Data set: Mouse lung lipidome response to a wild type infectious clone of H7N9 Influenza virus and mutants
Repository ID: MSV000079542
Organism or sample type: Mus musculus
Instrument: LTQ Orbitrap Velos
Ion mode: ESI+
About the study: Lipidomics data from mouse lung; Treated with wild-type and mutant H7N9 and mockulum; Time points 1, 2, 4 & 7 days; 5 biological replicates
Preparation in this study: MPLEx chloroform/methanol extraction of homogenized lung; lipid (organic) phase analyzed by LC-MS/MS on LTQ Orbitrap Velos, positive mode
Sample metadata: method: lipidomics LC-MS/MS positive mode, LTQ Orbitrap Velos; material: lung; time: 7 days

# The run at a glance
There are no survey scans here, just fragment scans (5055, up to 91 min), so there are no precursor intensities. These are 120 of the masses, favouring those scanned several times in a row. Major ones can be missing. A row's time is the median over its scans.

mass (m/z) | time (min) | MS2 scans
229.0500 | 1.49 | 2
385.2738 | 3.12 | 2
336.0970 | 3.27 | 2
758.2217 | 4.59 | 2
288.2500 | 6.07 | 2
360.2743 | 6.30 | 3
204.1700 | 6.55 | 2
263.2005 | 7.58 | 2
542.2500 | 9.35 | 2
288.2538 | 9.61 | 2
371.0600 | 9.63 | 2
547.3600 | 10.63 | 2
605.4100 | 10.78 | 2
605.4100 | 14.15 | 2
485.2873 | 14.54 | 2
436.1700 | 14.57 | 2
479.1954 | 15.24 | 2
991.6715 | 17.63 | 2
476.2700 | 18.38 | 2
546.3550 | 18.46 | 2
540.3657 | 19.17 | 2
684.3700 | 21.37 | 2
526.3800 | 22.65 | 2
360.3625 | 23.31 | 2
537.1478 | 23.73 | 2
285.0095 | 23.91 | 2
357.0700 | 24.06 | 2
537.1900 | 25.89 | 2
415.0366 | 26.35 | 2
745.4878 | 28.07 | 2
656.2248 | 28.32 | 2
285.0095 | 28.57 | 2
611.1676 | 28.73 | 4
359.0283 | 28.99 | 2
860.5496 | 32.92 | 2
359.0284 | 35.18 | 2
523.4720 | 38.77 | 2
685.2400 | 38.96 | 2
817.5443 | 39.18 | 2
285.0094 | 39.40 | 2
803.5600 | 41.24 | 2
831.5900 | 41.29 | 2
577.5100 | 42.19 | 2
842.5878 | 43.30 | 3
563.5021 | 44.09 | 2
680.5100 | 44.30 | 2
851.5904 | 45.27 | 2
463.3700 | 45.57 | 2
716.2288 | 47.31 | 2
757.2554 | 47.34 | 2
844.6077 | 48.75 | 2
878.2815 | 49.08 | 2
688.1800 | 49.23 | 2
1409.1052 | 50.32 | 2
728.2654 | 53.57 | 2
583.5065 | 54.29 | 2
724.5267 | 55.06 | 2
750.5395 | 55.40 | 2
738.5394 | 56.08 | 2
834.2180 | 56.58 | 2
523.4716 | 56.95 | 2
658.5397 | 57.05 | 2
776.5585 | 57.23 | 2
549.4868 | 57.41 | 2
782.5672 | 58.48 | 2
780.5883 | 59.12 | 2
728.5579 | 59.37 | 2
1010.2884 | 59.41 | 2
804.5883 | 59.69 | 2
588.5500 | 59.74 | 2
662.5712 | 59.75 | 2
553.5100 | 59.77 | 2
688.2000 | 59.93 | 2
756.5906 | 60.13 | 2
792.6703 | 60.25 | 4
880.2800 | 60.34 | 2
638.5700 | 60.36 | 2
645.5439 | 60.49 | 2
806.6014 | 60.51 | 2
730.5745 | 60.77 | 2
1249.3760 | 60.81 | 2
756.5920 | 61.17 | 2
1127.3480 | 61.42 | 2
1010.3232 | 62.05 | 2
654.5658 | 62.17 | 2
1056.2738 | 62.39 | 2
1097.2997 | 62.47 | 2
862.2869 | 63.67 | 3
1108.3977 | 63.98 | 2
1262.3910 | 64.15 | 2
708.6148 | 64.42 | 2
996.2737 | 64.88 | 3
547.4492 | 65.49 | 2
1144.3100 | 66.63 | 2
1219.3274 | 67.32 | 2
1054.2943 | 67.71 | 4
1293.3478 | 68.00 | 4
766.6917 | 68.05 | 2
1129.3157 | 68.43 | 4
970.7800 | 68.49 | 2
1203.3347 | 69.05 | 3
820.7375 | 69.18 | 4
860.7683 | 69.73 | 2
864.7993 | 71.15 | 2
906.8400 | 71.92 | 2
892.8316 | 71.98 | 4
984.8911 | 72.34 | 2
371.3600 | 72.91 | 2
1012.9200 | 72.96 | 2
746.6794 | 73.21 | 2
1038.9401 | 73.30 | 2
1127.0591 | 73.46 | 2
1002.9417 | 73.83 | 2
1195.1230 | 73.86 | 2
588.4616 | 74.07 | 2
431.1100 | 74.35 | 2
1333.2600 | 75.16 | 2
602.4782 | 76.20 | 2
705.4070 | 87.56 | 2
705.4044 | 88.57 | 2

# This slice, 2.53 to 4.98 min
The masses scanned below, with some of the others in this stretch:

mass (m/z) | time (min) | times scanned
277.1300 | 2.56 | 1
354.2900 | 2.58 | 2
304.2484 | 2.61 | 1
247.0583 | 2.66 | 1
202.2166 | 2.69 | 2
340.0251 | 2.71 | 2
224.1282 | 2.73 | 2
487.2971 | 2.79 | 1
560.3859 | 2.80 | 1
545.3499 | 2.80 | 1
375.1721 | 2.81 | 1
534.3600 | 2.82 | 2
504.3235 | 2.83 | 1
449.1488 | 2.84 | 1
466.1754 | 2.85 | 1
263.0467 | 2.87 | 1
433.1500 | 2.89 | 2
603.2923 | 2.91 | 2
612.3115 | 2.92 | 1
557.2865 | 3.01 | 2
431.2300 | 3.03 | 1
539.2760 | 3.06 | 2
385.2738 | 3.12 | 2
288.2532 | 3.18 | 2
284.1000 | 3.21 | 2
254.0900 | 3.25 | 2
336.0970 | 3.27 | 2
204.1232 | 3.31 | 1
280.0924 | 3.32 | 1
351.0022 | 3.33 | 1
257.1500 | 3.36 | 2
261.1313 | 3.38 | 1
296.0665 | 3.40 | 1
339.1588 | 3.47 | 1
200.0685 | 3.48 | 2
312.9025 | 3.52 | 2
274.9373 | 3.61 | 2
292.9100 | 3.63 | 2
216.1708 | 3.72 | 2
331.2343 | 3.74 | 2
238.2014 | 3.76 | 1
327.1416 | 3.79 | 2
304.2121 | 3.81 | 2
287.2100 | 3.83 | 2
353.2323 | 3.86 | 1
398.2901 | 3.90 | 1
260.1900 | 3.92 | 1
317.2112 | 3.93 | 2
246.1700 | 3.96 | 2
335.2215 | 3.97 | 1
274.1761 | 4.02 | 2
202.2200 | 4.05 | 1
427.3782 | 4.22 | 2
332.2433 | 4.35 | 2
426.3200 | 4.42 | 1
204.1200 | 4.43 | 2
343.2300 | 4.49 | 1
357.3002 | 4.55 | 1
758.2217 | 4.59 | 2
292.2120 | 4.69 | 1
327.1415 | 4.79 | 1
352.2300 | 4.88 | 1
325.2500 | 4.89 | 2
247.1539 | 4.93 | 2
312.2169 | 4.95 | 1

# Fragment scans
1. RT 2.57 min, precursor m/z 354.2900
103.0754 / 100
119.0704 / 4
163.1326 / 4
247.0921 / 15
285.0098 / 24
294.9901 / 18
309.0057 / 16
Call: Likely siloxane background ion. Estimated probability 0.95.

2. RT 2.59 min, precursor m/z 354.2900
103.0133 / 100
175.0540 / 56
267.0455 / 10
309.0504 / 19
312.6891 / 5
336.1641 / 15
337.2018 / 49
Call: Likely siloxane background ion. This scan alone may not settle the call. Estimated probability 0.93.

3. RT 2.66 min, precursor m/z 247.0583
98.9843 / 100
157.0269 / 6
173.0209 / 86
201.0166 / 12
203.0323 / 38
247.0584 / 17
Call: [M+H]+ of C6H15O8P; best candidate, uncertain: glycero-3-phospho-(1'-glycerol), O=P(O)(OCC(O)CO)OCC(O)CO. Estimated probability 0.70.
Peaks:
  98.9843 = H4O4P+
  157.0269 = C3H10O5P+ loss of C3H6O3
  173.0209 = C3H10O6P+ loss of C3H6O2
  201.0166 = C4H10O7P+ loss of C2H6O
  203.0323 = C4H12O7P+ loss of C2H4O
  247.0584 = precursor
Candidates for C6H15O8P [M+H]+, with the chance of each:
  glycero-3-phospho-(1'-glycerol), O=P(O)(OCC(O)CO)OCC(O)CO 0.70
  O=P(O)(OCC(O)CO)OC(CO)CO 0.04
  not listed 0.26

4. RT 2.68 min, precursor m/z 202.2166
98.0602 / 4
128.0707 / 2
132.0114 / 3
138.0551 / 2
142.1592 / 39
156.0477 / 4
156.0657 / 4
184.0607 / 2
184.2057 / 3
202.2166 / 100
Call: C12H28NO+; most likely C12H27NO as [M+H]+. No structure assigned. This scan alone may not settle the call. Estimated probability 0.78.
Peaks:
  142.1592 = C9H20N+ loss of C3H8O
  184.2057 = C12H26N+ loss of H2O
  202.2166 = precursor

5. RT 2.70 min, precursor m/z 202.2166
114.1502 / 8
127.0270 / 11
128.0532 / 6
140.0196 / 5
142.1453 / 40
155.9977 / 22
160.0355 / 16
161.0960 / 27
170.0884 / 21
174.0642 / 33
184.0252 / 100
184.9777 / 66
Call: Ion formula probably C12H28NO+. Much of the strong signal is not assigned to this ion.

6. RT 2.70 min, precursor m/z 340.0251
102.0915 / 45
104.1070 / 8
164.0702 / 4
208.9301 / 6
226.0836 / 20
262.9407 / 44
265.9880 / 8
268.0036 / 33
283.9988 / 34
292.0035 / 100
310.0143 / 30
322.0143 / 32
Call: Neutral losses: H2O to 322.0143, CH2O to 310.0143. Fragments with one fitting formula: 104.1070 C5H14NO+, 102.0915 C5H12NO+.

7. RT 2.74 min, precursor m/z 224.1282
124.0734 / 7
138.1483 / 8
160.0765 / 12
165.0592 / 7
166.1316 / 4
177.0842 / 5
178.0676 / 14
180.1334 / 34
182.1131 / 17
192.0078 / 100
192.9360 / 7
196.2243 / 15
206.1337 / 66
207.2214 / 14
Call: Composition C12H18NO3+; not identified further. This scan alone may not settle the call. Much of the strong signal is not assigned to this ion.

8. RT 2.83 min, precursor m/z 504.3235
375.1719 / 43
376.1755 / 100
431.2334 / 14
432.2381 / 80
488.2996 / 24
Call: Ion formula probably C29H47NO4P+. Another ion of the same compound would help confirm this.

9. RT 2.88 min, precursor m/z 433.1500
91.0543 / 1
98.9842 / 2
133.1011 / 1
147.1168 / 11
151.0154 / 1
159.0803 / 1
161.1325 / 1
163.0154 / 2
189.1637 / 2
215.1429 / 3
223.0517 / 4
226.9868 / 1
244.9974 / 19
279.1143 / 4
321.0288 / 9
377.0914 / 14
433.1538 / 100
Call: Fragments with one fitting formula: 161.1325 C12H17+, 147.1168 C11H15+.

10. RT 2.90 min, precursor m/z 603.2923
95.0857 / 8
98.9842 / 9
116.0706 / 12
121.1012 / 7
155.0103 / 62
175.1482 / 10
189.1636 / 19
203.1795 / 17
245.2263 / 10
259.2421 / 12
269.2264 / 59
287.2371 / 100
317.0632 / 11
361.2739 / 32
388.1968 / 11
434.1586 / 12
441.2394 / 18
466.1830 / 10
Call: Ion formula probably C29H48O11P+. Estimated probability 0.69.
Peaks:
  95.0857 = C7H11+
  98.9842 = H4O4P+
  121.1012 = C9H13+
  155.0103 = C3H8O5P+
  175.1482 = C13H19+
  189.1636 = C14H21+
  203.1795 = C15H23+
  245.2263 = C18H29+
  259.2421 = C19H31+
  269.2264 = C20H29+
  287.2371 = C20H31O+
  317.0632 = C9H18O10P+
  361.2739 = C23H37O3+
  441.2394 = C23H38O6P+

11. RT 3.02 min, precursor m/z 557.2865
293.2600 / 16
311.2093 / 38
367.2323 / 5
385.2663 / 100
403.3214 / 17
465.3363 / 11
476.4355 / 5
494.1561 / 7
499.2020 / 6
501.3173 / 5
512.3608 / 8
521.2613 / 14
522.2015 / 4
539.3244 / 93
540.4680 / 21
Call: A weak lead: LPG 22:6, C28H45O9P, [M+H]+.

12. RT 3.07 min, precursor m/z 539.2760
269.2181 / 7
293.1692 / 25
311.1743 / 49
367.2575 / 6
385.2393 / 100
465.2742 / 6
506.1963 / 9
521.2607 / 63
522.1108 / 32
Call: Appears at about the same time as scan 11, and together they fit one molecule, C28H45O9P, as [M+H]+ there and [M+H-H2O]+ here. So this ion is probably C28H44O8P+.

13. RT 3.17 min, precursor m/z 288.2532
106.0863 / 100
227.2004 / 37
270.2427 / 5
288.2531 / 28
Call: [M+H]+ of C16H33NO3; probably Lauryl diethanolamide, CCCCCCCCCCCC(=O)N(CCO)CCO or a near isomer. Estimated probability 0.83. Class: Fatty Acyls.
Peaks:
  106.0863 = C4H12NO2+
  227.2004 = C14H27O2+ loss of C2H7NO
  270.2427 = C16H32NO2+ loss of H2O
  288.2531 = precursor
Candidates for C16H33NO3 [M+H]+, with the chance of each:
  Lauryl diethanolamide, CCCCCCCCCCCC(=O)N(CCO)CCO 0.43
  not listed 0.57

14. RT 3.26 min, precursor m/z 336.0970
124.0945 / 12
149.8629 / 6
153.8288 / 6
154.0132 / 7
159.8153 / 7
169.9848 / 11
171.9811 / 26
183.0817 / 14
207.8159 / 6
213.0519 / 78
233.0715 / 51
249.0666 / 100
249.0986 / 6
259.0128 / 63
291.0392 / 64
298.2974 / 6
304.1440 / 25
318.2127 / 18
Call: Neutral losses: C2H7N to 291.0392. Fragments with one fitting formula: 154.0132 C6H4NO4+.

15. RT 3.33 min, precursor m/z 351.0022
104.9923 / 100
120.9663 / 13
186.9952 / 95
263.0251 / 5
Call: Reads as salt cluster ion (C8H12O8Na5+). Estimated probability 0.97.

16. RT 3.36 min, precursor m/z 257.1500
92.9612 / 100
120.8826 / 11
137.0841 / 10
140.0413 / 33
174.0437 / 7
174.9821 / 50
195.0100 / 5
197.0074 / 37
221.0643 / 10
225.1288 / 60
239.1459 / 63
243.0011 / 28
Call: Ion formula probably C12H21N2O4+. May be an in-source fragment. Much of the strong signal is not assigned to this ion.

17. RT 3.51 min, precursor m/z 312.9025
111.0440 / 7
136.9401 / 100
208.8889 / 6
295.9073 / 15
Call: Likely inorganic or metal-containing ion. Estimated probability 0.80.

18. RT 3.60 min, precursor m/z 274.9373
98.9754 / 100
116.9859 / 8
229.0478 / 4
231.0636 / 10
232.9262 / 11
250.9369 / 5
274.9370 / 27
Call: Likely inorganic or metal-containing ion. Estimated probability 0.80.

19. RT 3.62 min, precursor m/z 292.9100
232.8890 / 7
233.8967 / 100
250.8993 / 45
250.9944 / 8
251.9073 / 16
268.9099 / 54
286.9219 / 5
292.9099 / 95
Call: Likely inorganic or metal-containing ion. Estimated probability 0.80.

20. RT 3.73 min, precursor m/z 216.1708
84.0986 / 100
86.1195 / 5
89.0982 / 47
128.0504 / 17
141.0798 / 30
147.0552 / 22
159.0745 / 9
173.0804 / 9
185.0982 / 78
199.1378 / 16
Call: Composition C10H22N3O2+; not identified further. This scan alone may not settle the call. Much of the strong signal is not assigned to this ion.

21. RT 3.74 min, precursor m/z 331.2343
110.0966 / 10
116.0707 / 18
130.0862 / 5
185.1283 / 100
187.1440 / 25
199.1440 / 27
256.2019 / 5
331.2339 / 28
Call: Fragments with one fitting formula: 116.0707 C5H10NO2+, 110.0966 C7H12N+. Tentative formulas, best first: C15H31N4O4+ 0.46.

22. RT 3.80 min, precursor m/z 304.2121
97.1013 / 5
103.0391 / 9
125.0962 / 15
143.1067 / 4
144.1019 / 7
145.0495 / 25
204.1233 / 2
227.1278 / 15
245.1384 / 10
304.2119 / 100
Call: A weak lead: CAR 8:0;O, C15H29NO5, [M+H]+. Estimated probability 0.64.
Peaks:
  97.1013 = C7H13+
  103.0391 = C4H7O3+
  125.0962 = C8H13O+
  143.1067 = C8H15O2+
  144.1019 = C7H14NO2+
  145.0495 = C6H9O4+
  204.1233 = C9H18NO4+
  227.1278 = C12H19O4+
  245.1384 = C12H21O5+ loss of C3H9N
  304.2119 = precursor

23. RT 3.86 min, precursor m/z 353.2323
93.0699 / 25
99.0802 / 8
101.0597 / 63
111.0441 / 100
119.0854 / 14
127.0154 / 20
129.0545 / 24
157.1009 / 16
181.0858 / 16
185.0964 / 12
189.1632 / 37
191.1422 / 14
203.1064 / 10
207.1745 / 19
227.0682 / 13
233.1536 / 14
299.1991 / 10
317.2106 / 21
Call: Ion formula probably C20H33O5+. Estimated probability 0.69.
Peaks:
  93.0699 = C7H9+
  99.0802 = C6H11O+
  101.0597 = C5H9O2+
  111.0441 = C6H7O2+
  119.0854 = C9H11+
  129.0545 = C6H9O3+
  157.1009 = C12H13+
  181.0858 = C10H13O3+
  185.0964 = C13H13O+
  189.1632 = C14H21+
  191.1422 = C13H19O+
  207.1745 = C14H23O+
  233.1536 = C15H21O2+
  317.2106 = C20H29O3+ loss of 2 H2O

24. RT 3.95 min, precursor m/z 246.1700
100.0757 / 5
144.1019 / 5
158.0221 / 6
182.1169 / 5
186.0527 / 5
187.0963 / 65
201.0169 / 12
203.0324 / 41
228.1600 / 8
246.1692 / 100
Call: Neutral losses: H2O to 228.1600, C3H9N to 187.0963. Fragments with one fitting formula: 100.0757 C5H10NO+.

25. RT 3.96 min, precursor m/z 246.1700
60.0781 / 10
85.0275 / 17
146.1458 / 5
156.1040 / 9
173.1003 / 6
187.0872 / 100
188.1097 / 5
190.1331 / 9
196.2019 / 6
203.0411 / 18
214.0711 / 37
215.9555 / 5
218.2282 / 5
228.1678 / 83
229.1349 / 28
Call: Ion formula probably C12H24NO4+. Much of the strong signal is not assigned to this ion.

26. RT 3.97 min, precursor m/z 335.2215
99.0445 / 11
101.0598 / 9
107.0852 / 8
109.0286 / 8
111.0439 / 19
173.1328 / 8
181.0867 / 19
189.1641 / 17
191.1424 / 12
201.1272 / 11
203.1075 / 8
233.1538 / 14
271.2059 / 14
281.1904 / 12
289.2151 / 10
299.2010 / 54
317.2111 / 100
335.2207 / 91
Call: Composition C20H31O4+; not identified further. Estimated probability 0.99.
Peaks:
  99.0445 = C5H7O2+
  101.0598 = C5H9O2+
  107.0852 = C8H11+
  109.0286 = C6H5O2+
  111.0439 = C6H7O2+
  173.1328 = C13H17+
  181.0867 = C10H13O3+
  189.1641 = C14H21+
  191.1424 = C13H19O+
  201.1272 = C14H17O+
  203.1075 = C13H15O2+
  233.1538 = C15H21O2+
  271.2059 = C19H27O+ loss of CH2O2 + H2O
  281.1904 = C20H25O+ loss of 3 H2O
  289.2151 = C19H29O2+ loss of CH2O2
  299.2010 = C20H27O2+ loss of 2 H2O
  317.2111 = C20H29O3+ loss of H2O
  335.2207 = precursor

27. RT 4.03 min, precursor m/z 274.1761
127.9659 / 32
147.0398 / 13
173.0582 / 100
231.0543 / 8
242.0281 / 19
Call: Ion formula probably C12H24N3O4+. This scan alone may not settle the call. Much of the strong signal is not assigned to this ion.

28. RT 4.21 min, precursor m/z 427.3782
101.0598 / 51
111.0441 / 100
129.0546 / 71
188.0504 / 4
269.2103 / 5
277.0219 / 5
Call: C26H51O4+; most likely C26H50O4 as [M+H]+. No structure assigned. Estimated probability 0.99. Class: Fatty Acyls.
Peaks:
  101.0598 = C5H9O2+
  111.0441 = C6H7O2+
  129.0546 = C6H9O3+
  269.2103 = C16H29O3+
Candidates for C26H50O4 [M+H]+, with the chance of each:
  bis(8-methylnonyl) hexanedioate, CC(C)CCCCCCCOC(=O)CCCCC(=O)OCCCCCCCC(C)C 0.21
  didecyl hexanedioate, CCCCCCCCCCOC(=O)CCCCC(=O)OCCCCCCCCCC 0.08
  bis(5-methyl-2-propan-2-ylhexyl) hexanedioate, CC(C)CCC(COC(=O)CCCCC(=O)OCC(CCC(C)C)C(C)C)C(C)C 0.03
  not listed 0.68

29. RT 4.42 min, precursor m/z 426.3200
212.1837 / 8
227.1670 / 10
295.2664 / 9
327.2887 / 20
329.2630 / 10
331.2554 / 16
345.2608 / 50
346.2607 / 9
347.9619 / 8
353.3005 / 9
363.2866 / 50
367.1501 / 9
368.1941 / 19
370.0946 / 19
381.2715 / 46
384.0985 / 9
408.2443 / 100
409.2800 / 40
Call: Ion formula probably C24H44NO5+. Much of the strong signal is not assigned to this ion.

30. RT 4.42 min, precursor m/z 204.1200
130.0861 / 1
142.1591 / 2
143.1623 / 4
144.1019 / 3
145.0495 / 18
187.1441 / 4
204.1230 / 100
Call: Composition C9H18NO4+; not identified further. Estimated probability 0.91.
Peaks:
  130.0861 = C6H12NO2+ loss of C3H6O2
  144.1019 = C7H14NO2+ loss of C2H4O2
  145.0495 = C6H9O4+ loss of C3H9N
  204.1230 = precursor

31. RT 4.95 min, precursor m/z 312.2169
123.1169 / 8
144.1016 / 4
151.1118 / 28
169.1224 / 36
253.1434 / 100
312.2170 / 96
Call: Composition C17H30NO4+; not identified further. Estimated probability 0.98. Class: Fatty Acyls.
Peaks:
  123.1169 = C9H15+
  144.1016 = C7H14NO2+
  151.1118 = C10H15O+
  169.1224 = C10H17O2+
  253.1434 = C14H21O4+ loss of C3H9N
  312.2170 = precursor

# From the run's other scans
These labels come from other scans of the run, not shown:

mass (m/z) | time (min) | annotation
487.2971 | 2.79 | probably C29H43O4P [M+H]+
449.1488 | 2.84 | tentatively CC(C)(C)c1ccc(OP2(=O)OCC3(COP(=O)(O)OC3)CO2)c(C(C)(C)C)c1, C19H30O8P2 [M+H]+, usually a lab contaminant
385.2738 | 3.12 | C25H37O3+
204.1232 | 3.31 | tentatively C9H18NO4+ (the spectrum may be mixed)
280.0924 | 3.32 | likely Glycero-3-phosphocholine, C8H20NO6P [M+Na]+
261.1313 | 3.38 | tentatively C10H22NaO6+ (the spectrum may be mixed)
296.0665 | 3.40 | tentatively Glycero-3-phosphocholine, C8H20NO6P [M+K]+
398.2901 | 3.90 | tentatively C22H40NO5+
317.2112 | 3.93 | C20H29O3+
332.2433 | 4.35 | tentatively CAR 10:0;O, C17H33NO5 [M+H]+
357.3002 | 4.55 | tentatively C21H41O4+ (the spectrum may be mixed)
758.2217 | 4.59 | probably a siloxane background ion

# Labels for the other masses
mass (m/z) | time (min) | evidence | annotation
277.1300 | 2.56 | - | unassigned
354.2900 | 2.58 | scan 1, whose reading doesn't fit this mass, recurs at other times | unassigned (perhaps background, or a peak's tail)
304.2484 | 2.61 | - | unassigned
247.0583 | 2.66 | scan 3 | tentatively glycero-3-phospho-(1'-glycerol), C6H15O8P [M+H]+
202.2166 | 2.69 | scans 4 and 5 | probably C12H27NO [M+H]+
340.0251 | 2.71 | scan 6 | unassigned
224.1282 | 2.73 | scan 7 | probably C12H18NO3+ (the spectrum may be mixed)
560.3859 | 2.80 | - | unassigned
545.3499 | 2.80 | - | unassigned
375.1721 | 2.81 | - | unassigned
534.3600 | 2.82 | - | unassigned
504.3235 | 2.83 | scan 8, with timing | probably [M+NH4]+ of the molecule that gives 487.2971 (C29H43O4P)
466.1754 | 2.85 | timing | probably [M+NH4]+ of the molecule that gives 449.1488 (C19H30O8P2), usually a lab contaminant
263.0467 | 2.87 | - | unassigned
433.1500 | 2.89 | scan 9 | unassigned
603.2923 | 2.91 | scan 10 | tentatively C29H48O11P+
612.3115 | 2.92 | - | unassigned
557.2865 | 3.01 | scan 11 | tentatively LPG 22:6, C28H45O9P [M+H]+
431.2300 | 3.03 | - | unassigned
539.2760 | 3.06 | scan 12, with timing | probably [M+H-H2O]+ of the molecule that gives 557.2865 (tentatively LPG 22:6)
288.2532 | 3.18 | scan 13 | likely Lauryl diethanolamide or an isomer, C16H33NO3 [M+H]+, usually a lab contaminant
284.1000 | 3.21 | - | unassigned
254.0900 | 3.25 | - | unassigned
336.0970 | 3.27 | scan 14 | unassigned
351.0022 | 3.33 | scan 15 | probably a salt cluster ion
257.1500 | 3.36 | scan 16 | tentatively C12H21N2O4+ (the spectrum may be mixed)
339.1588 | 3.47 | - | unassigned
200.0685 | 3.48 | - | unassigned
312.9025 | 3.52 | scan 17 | probably an inorganic or metal-containing ion
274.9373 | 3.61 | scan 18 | probably an inorganic or metal-containing ion
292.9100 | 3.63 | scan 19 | probably an inorganic or metal-containing ion
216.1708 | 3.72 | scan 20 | probably C10H22N3O2+ (the spectrum may be mixed)
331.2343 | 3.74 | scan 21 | unassigned
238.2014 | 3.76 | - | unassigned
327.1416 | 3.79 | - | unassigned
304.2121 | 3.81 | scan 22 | tentatively CAR 8:0;O, C15H29NO5 [M+H]+
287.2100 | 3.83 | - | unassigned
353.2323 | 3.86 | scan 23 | tentatively C20H33O5+
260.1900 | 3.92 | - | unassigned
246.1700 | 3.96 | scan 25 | tentatively C12H24NO4+ (the spectrum may be mixed)
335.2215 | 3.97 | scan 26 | C20H31O4+
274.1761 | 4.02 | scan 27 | tentatively C12H24N3O4+ (the spectrum may be mixed)
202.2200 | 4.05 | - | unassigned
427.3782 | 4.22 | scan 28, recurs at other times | probably C26H50O4 [M+H]+ (perhaps background, or a peak's tail)
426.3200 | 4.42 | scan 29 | tentatively C24H44NO5+ (the spectrum may be mixed)
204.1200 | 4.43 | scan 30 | C9H18NO4+
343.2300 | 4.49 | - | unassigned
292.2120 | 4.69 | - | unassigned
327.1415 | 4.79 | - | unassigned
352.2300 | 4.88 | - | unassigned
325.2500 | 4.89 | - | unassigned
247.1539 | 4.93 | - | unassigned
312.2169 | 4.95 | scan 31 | C17H30NO4+

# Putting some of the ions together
- At 2.79 min, 2 masses probably come from one molecule, C29H43O4P: 487.2971 [M+H]+ and 504.3235 [M+NH4]+.
- At 2.84 min, 2 masses probably come from one molecule, tentatively CC(C)(C)c1ccc(OP2(=O)OCC3(COP(=O)(O)OC3)CO2)c(C(C)(C)C)c1 (C19H30O8P2), usually a lab contaminant: 449.1488 [M+H]+ and 466.1754 [M+NH4]+.
- At 3.01 min, 2 masses probably come from one molecule, tentatively LPG 22:6 (C28H45O9P): 557.2865 [M+H]+ and 539.2760 [M+H-H2O]+.